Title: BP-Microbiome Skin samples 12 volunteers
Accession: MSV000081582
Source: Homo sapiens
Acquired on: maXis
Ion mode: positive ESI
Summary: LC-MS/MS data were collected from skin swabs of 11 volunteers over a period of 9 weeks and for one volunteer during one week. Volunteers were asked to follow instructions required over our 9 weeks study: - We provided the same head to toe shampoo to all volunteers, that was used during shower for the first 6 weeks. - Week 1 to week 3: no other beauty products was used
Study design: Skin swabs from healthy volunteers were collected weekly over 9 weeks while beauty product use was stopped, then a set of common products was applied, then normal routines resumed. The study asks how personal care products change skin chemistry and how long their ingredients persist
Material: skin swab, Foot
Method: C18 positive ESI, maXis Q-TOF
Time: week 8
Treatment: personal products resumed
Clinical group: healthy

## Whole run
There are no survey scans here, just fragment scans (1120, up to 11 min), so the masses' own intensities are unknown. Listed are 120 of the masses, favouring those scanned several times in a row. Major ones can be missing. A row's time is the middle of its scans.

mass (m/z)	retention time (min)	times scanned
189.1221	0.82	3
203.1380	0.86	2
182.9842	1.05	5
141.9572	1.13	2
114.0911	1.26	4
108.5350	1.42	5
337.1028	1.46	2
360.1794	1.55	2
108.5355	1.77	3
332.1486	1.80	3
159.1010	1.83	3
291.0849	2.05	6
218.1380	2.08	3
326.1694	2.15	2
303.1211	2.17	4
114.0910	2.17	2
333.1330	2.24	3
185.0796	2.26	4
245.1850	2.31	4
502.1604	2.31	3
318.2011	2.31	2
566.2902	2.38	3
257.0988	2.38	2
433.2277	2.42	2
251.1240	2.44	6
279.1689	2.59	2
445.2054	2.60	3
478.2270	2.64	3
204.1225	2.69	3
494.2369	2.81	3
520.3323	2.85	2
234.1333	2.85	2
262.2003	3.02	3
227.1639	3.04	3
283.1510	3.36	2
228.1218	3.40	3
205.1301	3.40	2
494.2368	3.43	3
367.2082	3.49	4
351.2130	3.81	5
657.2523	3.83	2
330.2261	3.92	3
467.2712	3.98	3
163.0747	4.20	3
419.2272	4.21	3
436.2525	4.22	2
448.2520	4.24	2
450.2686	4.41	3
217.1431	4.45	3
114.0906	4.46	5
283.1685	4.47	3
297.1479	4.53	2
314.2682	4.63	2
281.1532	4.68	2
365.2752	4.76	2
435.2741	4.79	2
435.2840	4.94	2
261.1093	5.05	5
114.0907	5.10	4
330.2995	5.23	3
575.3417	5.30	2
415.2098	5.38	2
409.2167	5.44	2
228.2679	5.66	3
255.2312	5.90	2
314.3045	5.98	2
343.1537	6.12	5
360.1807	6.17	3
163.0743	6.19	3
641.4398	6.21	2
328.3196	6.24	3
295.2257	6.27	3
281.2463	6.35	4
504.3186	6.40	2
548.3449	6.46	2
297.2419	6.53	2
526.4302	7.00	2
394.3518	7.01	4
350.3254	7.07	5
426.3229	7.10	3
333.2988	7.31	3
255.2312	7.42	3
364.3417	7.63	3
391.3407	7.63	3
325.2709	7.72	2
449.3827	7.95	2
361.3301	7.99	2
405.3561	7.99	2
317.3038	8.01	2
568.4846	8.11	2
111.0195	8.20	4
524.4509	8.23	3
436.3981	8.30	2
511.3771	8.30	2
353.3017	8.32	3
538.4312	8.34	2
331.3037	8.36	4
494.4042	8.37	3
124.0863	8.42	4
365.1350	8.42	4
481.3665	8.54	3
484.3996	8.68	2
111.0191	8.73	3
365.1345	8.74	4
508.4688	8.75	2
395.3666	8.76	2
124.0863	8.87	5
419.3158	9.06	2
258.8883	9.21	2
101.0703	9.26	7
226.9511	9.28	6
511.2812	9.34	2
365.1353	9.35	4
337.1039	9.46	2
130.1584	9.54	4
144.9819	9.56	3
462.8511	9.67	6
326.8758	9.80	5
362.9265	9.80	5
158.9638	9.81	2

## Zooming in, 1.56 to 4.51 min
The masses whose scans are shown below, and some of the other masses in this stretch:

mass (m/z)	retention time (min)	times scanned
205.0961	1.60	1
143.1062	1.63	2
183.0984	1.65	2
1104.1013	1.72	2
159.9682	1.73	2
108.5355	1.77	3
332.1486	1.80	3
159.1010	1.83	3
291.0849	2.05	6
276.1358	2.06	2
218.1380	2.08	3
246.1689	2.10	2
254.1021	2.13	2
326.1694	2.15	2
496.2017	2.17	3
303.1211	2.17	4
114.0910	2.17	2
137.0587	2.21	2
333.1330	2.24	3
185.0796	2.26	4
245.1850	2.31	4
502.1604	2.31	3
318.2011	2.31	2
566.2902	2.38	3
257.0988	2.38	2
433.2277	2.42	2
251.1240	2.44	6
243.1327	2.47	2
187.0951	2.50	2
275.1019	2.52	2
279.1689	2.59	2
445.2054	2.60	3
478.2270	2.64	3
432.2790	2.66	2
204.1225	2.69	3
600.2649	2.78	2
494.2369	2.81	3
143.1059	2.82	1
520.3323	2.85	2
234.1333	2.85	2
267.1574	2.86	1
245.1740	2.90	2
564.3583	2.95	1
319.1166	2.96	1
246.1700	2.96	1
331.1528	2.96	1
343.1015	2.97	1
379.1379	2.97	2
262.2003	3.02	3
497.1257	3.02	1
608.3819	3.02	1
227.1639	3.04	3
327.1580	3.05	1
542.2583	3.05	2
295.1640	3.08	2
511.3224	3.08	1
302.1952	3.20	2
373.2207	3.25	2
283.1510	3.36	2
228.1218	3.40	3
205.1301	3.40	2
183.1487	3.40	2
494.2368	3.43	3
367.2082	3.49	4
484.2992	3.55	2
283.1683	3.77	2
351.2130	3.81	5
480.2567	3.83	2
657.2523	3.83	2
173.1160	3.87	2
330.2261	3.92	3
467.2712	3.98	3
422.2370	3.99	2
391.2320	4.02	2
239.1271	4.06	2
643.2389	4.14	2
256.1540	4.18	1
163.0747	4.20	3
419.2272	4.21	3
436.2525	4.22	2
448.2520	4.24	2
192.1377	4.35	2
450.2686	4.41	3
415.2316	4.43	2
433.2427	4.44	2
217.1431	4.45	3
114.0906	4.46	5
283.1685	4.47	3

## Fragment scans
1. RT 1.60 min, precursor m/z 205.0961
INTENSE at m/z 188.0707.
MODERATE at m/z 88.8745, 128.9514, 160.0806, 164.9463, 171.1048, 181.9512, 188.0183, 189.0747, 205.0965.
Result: C11H13N2O2+; most likely C11H12N2O2 as [M+H]+. No structure assigned. Much of the strong signal is not assigned to this ion.

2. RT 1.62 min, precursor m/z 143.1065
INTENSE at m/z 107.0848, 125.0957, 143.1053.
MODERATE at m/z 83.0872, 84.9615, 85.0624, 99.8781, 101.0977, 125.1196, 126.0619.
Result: The ion is C8H15O2+. This scan alone may not settle the call.

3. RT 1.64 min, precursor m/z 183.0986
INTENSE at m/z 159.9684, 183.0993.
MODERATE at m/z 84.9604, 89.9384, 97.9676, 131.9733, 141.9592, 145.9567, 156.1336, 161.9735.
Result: Likely inorganic or metal-containing ion. (p = 0.80)

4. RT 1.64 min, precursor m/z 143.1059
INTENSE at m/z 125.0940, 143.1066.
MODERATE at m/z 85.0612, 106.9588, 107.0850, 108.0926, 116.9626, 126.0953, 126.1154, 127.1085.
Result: The ion is C8H15O2+. This scan alone may not settle the call.

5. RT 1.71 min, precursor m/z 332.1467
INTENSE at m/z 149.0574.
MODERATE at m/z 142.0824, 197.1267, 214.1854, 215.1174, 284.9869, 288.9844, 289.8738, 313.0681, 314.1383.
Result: Tentative composition C18H22NO5+. This scan alone may not settle the call. Much of the strong signal is not assigned to this ion.

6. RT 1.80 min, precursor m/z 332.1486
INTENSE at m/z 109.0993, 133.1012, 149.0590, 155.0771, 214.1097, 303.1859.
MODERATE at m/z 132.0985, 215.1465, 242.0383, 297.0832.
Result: The ion is C18H22NO5+. This scan alone may not settle the call. Much of the strong signal is not assigned to this ion.

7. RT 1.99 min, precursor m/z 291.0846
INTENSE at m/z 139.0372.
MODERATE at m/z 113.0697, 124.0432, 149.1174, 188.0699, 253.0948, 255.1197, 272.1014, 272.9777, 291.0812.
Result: The ion is C15H15O6+. This scan alone may not settle the call. Much of the strong signal is not assigned to this ion.

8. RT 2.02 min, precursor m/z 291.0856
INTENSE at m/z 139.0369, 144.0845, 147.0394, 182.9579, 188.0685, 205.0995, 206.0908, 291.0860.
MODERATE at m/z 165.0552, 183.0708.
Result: C15H15O6+; most likely C15H14O6 as [M+H]+. No structure assigned. Much of the strong signal is not assigned to this ion.

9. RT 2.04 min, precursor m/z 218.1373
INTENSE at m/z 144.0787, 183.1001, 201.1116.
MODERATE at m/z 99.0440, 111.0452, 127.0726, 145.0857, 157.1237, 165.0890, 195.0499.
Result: C10H20NO4+; most likely C10H16O4 as [M+NH4]+. No structure assigned. This scan alone may not settle the call. (p = 0.71).
Ranked candidates for C10H16O4 [M+NH4]+: 6,9-dioxo-decanoic acid, CC(=O)CCC(=O)CCCCC(=O)O (17%); something else (83%)
Assigned peaks: 99.0440 C5H7O2+ loss of C5H13NO2; 111.0452 C6H7O2+; 145.0857 C7H13O3+ loss of C3H7NO; 183.1001 C10H15O3+ loss of H2O + NH3; 201.1116 C10H17O4+ loss of NH3

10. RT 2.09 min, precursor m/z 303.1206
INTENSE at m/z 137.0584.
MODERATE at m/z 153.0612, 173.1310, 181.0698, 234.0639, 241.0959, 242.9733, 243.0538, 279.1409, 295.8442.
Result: Tentative composition C17H19O5+. This scan alone may not settle the call. Much of the strong signal is not assigned to this ion.

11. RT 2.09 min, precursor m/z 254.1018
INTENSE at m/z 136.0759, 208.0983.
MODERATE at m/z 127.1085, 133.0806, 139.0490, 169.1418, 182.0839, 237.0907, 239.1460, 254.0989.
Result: Tentative composition C12H16NO5+.

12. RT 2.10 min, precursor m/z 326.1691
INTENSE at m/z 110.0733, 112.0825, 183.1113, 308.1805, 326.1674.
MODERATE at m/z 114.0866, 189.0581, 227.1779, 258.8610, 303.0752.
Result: Tentative composition C15H24N3O5+. This scan alone may not settle the call. Much of the strong signal is not assigned to this ion.

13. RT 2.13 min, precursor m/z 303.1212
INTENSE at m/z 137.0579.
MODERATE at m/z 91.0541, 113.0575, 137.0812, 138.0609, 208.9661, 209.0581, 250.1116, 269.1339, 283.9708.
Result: Tentative composition C17H19O5+. This scan alone may not settle the call. Much of the strong signal is not assigned to this ion.

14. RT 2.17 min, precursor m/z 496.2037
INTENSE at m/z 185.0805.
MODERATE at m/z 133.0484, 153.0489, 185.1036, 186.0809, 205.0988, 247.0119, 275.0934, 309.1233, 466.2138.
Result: Tentative composition C20H34NO13+. This scan alone may not settle the call.

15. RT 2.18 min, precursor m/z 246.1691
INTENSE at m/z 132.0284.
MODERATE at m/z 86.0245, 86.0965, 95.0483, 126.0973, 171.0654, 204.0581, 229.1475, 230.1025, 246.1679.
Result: Tentative composition C12H24NO4+.

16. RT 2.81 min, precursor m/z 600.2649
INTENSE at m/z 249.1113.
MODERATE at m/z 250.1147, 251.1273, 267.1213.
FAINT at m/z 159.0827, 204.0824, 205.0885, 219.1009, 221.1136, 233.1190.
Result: Level 3: C28H38O13 | [M+NH4]+ | Lyoniresinol 9'-glucoside or isomer | COc1cc(C2c3c(cc(OC)c(O)c3OC)CC(CO)C2COC2OC(CO)C(O)C(O)C2O)cc(OC)c1O The spectrum does not separate it from COc1cc(C2c3cc(OC)c(OC4OC(CO)C(O)C(O)C4O)c(OC)c3CC(CO)C2CO)cc(OC)c1O.
Assigned peaks: 204.0824 C15H10N+; 219.1009 C13H15O3+; 249.1113 C14H17O4+; 251.1273 C14H19O4+; 267.1213 C14H19O5+

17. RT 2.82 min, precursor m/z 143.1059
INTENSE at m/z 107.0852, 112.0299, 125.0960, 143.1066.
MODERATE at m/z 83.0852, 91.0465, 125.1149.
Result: C8H15O2+; most likely C8H14O2 as [M+H]+. No structure assigned. (p = 0.95).
Ranked candidates for C8H14O2 [M+H]+: gamma-Octanolactone, CCCCC1CCC(=O)O1 (45%); 1-methyl-4-methylidenecyclohexane-1,3-diol, C=C1CCC(C)(O)CC1O (7%); 3-(2-hydroxypropan-2-yl)cyclopentan-1-one, CC(C)(O)C1CCC(=O)C1 (3%); something else (45%)
Assigned peaks: 83.0852 C6H11+ loss of C2H4O2; 107.0852 C8H11+ loss of 2 H2O; 125.0960 C8H13O+ loss of H2O; 143.1066 precursor

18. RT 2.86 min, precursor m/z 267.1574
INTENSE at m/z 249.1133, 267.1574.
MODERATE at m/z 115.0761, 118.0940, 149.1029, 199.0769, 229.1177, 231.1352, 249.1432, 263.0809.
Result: Tentative composition C15H23O4+. This scan alone may not settle the call. Much of the strong signal is not assigned to this ion.

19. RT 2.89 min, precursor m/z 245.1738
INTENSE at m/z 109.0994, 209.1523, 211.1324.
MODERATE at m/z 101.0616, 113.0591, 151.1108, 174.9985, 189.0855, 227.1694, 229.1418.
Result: Tentative composition C13H25O4+. This scan alone may not settle the call. Much of the strong signal is not assigned to this ion.

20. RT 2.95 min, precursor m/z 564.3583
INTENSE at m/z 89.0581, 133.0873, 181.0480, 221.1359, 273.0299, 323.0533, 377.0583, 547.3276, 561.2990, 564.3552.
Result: Tentative composition C24H54NO13+. This scan alone may not settle the call.

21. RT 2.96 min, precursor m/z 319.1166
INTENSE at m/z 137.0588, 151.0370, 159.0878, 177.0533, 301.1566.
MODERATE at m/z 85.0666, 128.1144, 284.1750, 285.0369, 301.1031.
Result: Tentative composition C17H19O6+. Much of the strong signal is not assigned to this ion.

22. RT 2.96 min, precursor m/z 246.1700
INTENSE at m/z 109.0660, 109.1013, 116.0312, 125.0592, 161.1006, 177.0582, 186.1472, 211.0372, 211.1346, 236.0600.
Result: Tentative composition C12H24NO4+. (p = 0.70).
Assigned peaks: 109.0660 C7H9O+; 109.1013 C8H13+ loss of C4H11NO4; 125.0592 C7H9O2+; 186.1472 C10H20NO2+ loss of C2H4O2; 211.1346 C12H19O3+ loss of H2O + NH3

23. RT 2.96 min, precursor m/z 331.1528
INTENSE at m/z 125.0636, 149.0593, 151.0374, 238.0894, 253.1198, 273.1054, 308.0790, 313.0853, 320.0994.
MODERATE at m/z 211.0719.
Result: Tentative composition C19H23O5+. This scan alone may not settle the call. Much of the strong signal is not assigned to this ion.

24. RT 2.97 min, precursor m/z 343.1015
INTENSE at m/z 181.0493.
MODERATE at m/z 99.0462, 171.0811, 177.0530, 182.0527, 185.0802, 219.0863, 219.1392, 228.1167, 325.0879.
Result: Tentative composition C15H19O9+. This scan alone may not settle the call. Much of the strong signal is not assigned to this ion.

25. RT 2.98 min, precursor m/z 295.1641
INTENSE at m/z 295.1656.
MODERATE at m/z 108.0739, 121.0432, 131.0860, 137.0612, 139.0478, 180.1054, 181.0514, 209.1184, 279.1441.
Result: Tentative composition C15H23N2O4+. The call may need more than this one scan.

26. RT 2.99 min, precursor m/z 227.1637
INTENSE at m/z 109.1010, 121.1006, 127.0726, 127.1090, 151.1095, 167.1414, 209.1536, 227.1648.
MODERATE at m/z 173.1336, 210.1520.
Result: The ion is C13H23O3+. Much of the strong signal is not assigned to this ion.

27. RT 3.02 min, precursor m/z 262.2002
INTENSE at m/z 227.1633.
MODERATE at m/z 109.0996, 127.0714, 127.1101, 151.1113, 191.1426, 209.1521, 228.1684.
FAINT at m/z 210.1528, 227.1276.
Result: Tentative composition C13H28NO4+. This scan alone may not settle the call. (p = 0.89).
Ranked candidates for C13H24O4 [M+NH4]+: CC(C)CCCCC(O)C1CC(CO)OC1=O (15%); 6-(1-hydroxybutyl)-2,2,6-trimethyloxane-3-carboxylic acid, CCCC(O)C1(C)CCC(C(=O)O)C(C)(C)O1 (6%); something else (79%)
Assigned peaks: 109.0996 C8H13+; 151.1113 C10H15O+; 191.1426 C13H19O+; 209.1521 C13H21O2+ loss of 2 H2O + NH3; 227.1633 C13H23O3+ loss of H2O + NH3

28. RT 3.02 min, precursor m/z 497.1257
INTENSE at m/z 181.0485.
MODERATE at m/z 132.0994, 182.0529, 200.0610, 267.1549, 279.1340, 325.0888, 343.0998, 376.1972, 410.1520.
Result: C22H25O13+; most likely C22H24O13 as [M+H]+. No structure assigned. This scan alone may not settle the call. (p = 0.73).
Ranked candidates for C22H24O13 [M+H]+: COc1cc(C(=O)OCC2OC(Oc3cc(C(=O)O)ccc3O)C(O)C(O)C2O)cc(OC)c1O (10%); COc1cc(C(=O)OCC2OC(Oc3ccc(O)c(C(=O)O)c3)C(O)C(O)C2O)cc(OC)c1O (6%); something else (84%)
Assigned peaks: 181.0485 C9H9O4+; 325.0888 C15H17O8+ loss of C7H8O5; 343.0998 C15H19O9+ loss of C7H6O4

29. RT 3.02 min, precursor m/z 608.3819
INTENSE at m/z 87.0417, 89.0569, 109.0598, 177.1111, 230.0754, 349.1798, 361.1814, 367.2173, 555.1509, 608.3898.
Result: Tentative composition C26H58NO14+. This scan alone may not settle the call.

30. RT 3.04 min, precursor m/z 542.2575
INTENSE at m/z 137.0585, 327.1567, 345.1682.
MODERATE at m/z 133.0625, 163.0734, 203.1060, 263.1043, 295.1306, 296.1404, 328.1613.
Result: C26H40NO11+; most likely C26H36O11 as [M+NH4]+. No structure assigned. (p = 0.78).
Assigned peaks: 137.0585 C8H9O2+; 203.1060 C13H15O2+; 263.1043 C18H15O2+; 295.1306 C19H19O3+; 345.1682 C20H25O5+ loss of C6H15NO6

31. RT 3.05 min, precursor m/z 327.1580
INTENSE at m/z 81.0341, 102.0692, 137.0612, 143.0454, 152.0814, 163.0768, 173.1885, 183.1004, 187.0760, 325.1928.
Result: Tentative composition C20H23O4+. Much of the strong signal is not assigned to this ion.

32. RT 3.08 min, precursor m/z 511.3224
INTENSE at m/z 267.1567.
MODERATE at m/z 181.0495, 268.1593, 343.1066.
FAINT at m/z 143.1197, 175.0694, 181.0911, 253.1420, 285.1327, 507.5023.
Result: The ion is C26H48NaO8+. This scan alone may not settle the call. (p = 0.96).
Assigned peaks: 181.0495 C9H9O4+

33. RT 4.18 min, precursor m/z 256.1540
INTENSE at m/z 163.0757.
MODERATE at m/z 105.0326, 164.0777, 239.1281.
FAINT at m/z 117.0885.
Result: C13H22NO4+; most likely C13H18O4 as [M+NH4]+. No structure assigned. (p = 0.97). Likely class: Benzene and substituted derivatives.
Ranked candidates for C13H18O4 [M+NH4]+: 1-(2-hydroxypropoxy)propan-2-yl benzoate, CC(O)COCC(C)OC(=O)c1ccccc1 (28%); 1-(1-hydroxypropan-2-yloxy)propan-2-yl benzoate, CC(CO)OCC(C)OC(=O)c1ccccc1 (9%); 2-(2-hydroxypropoxy)propyl benzoate, CC(O)COC(C)COC(=O)c1ccccc1 (7%); 2-(1-hydroxypropan-2-yloxy)propyl benzoate, CC(CO)OC(C)COC(=O)c1ccccc1 (3%); something else (53%)
Assigned peaks: 105.0326 C7H5O+; 163.0757 C10H11O2+; 239.1281 C13H19O4+ loss of NH3

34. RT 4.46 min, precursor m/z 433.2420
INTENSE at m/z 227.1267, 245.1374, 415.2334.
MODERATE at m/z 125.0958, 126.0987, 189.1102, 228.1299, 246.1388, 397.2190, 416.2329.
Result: Tentative composition C21H37O9+.
Assigned peaks: 125.0958 C8H13O+; 189.1102 C9H17O4+; 227.1267 C12H19O4+; 245.1374 C12H21O5+ loss of C9H16O4; 397.2190 C21H33O7+ loss of 2 H2O; 415.2334 C21H35O8+ loss of H2O

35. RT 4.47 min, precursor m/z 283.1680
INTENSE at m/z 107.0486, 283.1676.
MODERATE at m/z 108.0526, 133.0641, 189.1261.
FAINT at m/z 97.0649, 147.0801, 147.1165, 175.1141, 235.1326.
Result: The ion is C19H23O2+. (p = 1.00).
Ranked candidates for C19H24O3 [M+H-H2O]+: Centrolobol, Oc1ccc(CCCCC(O)CCc2ccc(O)cc2)cc1 (10%); something else (90%)
Assigned peaks: 97.0649 C6H9O+ loss of C13H14O; 107.0486 C7H7O+ loss of C12H16O; 133.0641 C9H9O+ loss of C10H14O; 147.0801 C10H11O+ loss of C9H12O; 147.1165 C11H15+ loss of C8H8O2; 189.1261 C13H17O+ loss of C6H6O; 283.1676 precursor

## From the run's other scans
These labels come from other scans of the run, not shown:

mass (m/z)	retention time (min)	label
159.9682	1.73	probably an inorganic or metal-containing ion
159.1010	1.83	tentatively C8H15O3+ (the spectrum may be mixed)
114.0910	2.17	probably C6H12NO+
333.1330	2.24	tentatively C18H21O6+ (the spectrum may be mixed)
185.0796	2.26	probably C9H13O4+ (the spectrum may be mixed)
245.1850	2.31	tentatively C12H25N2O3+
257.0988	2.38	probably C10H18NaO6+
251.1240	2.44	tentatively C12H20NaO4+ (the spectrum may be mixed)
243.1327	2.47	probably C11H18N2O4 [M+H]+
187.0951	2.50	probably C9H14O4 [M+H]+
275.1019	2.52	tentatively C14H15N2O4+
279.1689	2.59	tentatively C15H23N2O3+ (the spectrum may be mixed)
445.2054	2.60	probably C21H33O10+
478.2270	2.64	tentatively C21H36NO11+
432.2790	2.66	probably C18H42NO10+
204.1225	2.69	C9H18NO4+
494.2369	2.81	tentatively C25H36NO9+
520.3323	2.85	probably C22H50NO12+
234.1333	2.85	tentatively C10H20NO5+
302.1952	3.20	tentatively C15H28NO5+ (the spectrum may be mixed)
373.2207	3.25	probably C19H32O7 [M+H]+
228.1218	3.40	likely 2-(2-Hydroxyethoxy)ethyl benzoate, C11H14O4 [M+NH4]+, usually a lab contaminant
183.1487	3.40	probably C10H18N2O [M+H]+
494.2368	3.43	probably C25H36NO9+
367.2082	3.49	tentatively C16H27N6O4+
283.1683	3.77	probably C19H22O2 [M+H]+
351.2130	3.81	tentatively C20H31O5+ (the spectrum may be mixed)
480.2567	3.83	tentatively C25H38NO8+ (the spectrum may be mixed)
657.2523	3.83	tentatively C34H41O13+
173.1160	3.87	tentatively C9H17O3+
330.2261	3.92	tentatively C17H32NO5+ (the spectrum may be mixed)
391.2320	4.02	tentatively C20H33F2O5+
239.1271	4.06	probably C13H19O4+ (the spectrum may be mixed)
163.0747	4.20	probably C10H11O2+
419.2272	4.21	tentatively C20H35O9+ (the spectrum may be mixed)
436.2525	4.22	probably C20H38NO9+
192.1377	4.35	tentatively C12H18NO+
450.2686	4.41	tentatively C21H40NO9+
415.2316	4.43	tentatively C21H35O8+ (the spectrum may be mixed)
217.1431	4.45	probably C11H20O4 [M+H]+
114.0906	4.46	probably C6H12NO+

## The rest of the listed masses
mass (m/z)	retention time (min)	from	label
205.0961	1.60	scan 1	probably C11H12N2O2 [M+H]+ (the spectrum may be mixed)
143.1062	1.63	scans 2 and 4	probably C8H15O2+
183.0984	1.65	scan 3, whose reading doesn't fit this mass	unlabelled
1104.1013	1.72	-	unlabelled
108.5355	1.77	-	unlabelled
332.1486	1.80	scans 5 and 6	tentatively C18H22NO5+ (the spectrum may be mixed)
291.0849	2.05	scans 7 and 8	probably C15H14O6 [M+H]+ (the spectrum may be mixed)
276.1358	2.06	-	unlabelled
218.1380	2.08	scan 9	probably C10H16O4 [M+NH4]+
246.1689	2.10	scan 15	tentatively C12H24NO4+
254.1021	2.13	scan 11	tentatively C12H16NO5+
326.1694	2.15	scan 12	tentatively C15H24N3O5+ (the spectrum may be mixed)
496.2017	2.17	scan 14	tentatively C20H34NO13+
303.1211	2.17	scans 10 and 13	tentatively C17H19O5+ (the spectrum may be mixed)
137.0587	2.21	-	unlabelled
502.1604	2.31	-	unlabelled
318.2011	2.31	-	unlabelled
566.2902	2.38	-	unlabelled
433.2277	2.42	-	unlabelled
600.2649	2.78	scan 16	tentatively Lyoniresinol 9'-glucoside or an isomer, C28H38O13 [M+NH4]+
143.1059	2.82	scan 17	probably C8H14O2 [M+H]+
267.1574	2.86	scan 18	tentatively C15H23O4+ (the spectrum may be mixed)
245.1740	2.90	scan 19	tentatively C13H25O4+ (the spectrum may be mixed)
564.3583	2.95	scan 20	tentatively C24H54NO13+
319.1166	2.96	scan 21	tentatively C17H19O6+ (the spectrum may be mixed)
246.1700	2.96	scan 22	tentatively C12H24NO4+
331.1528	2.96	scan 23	tentatively C19H23O5+ (the spectrum may be mixed)
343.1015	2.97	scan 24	tentatively C15H19O9+ (the spectrum may be mixed)
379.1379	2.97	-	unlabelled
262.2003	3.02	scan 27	tentatively C13H28NO4+
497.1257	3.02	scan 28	probably C22H24O13 [M+H]+
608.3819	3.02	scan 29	tentatively C26H58NO14+
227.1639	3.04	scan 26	probably C13H23O3+ (the spectrum may be mixed)
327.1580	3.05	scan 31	tentatively C20H23O4+ (the spectrum may be mixed)
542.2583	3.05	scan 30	probably C26H36O11 [M+NH4]+
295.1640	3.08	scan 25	tentatively C15H23N2O4+
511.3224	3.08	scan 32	probably C26H48NaO8+
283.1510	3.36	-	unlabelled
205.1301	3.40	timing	probably [M+Na]+ of the molecule that gives 183.1487 (C10H18N2O)
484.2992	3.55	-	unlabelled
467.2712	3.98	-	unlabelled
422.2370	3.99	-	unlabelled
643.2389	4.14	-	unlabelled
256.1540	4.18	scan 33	probably C13H18O4 [M+NH4]+
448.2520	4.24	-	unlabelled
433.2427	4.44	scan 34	tentatively C21H37O9+
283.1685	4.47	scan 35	C19H23O2+

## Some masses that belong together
- At 3.40 min, 2 masses probably come from one molecule, C10H18N2O: 183.1487 [M+H]+ and 205.1301 [M+Na]+.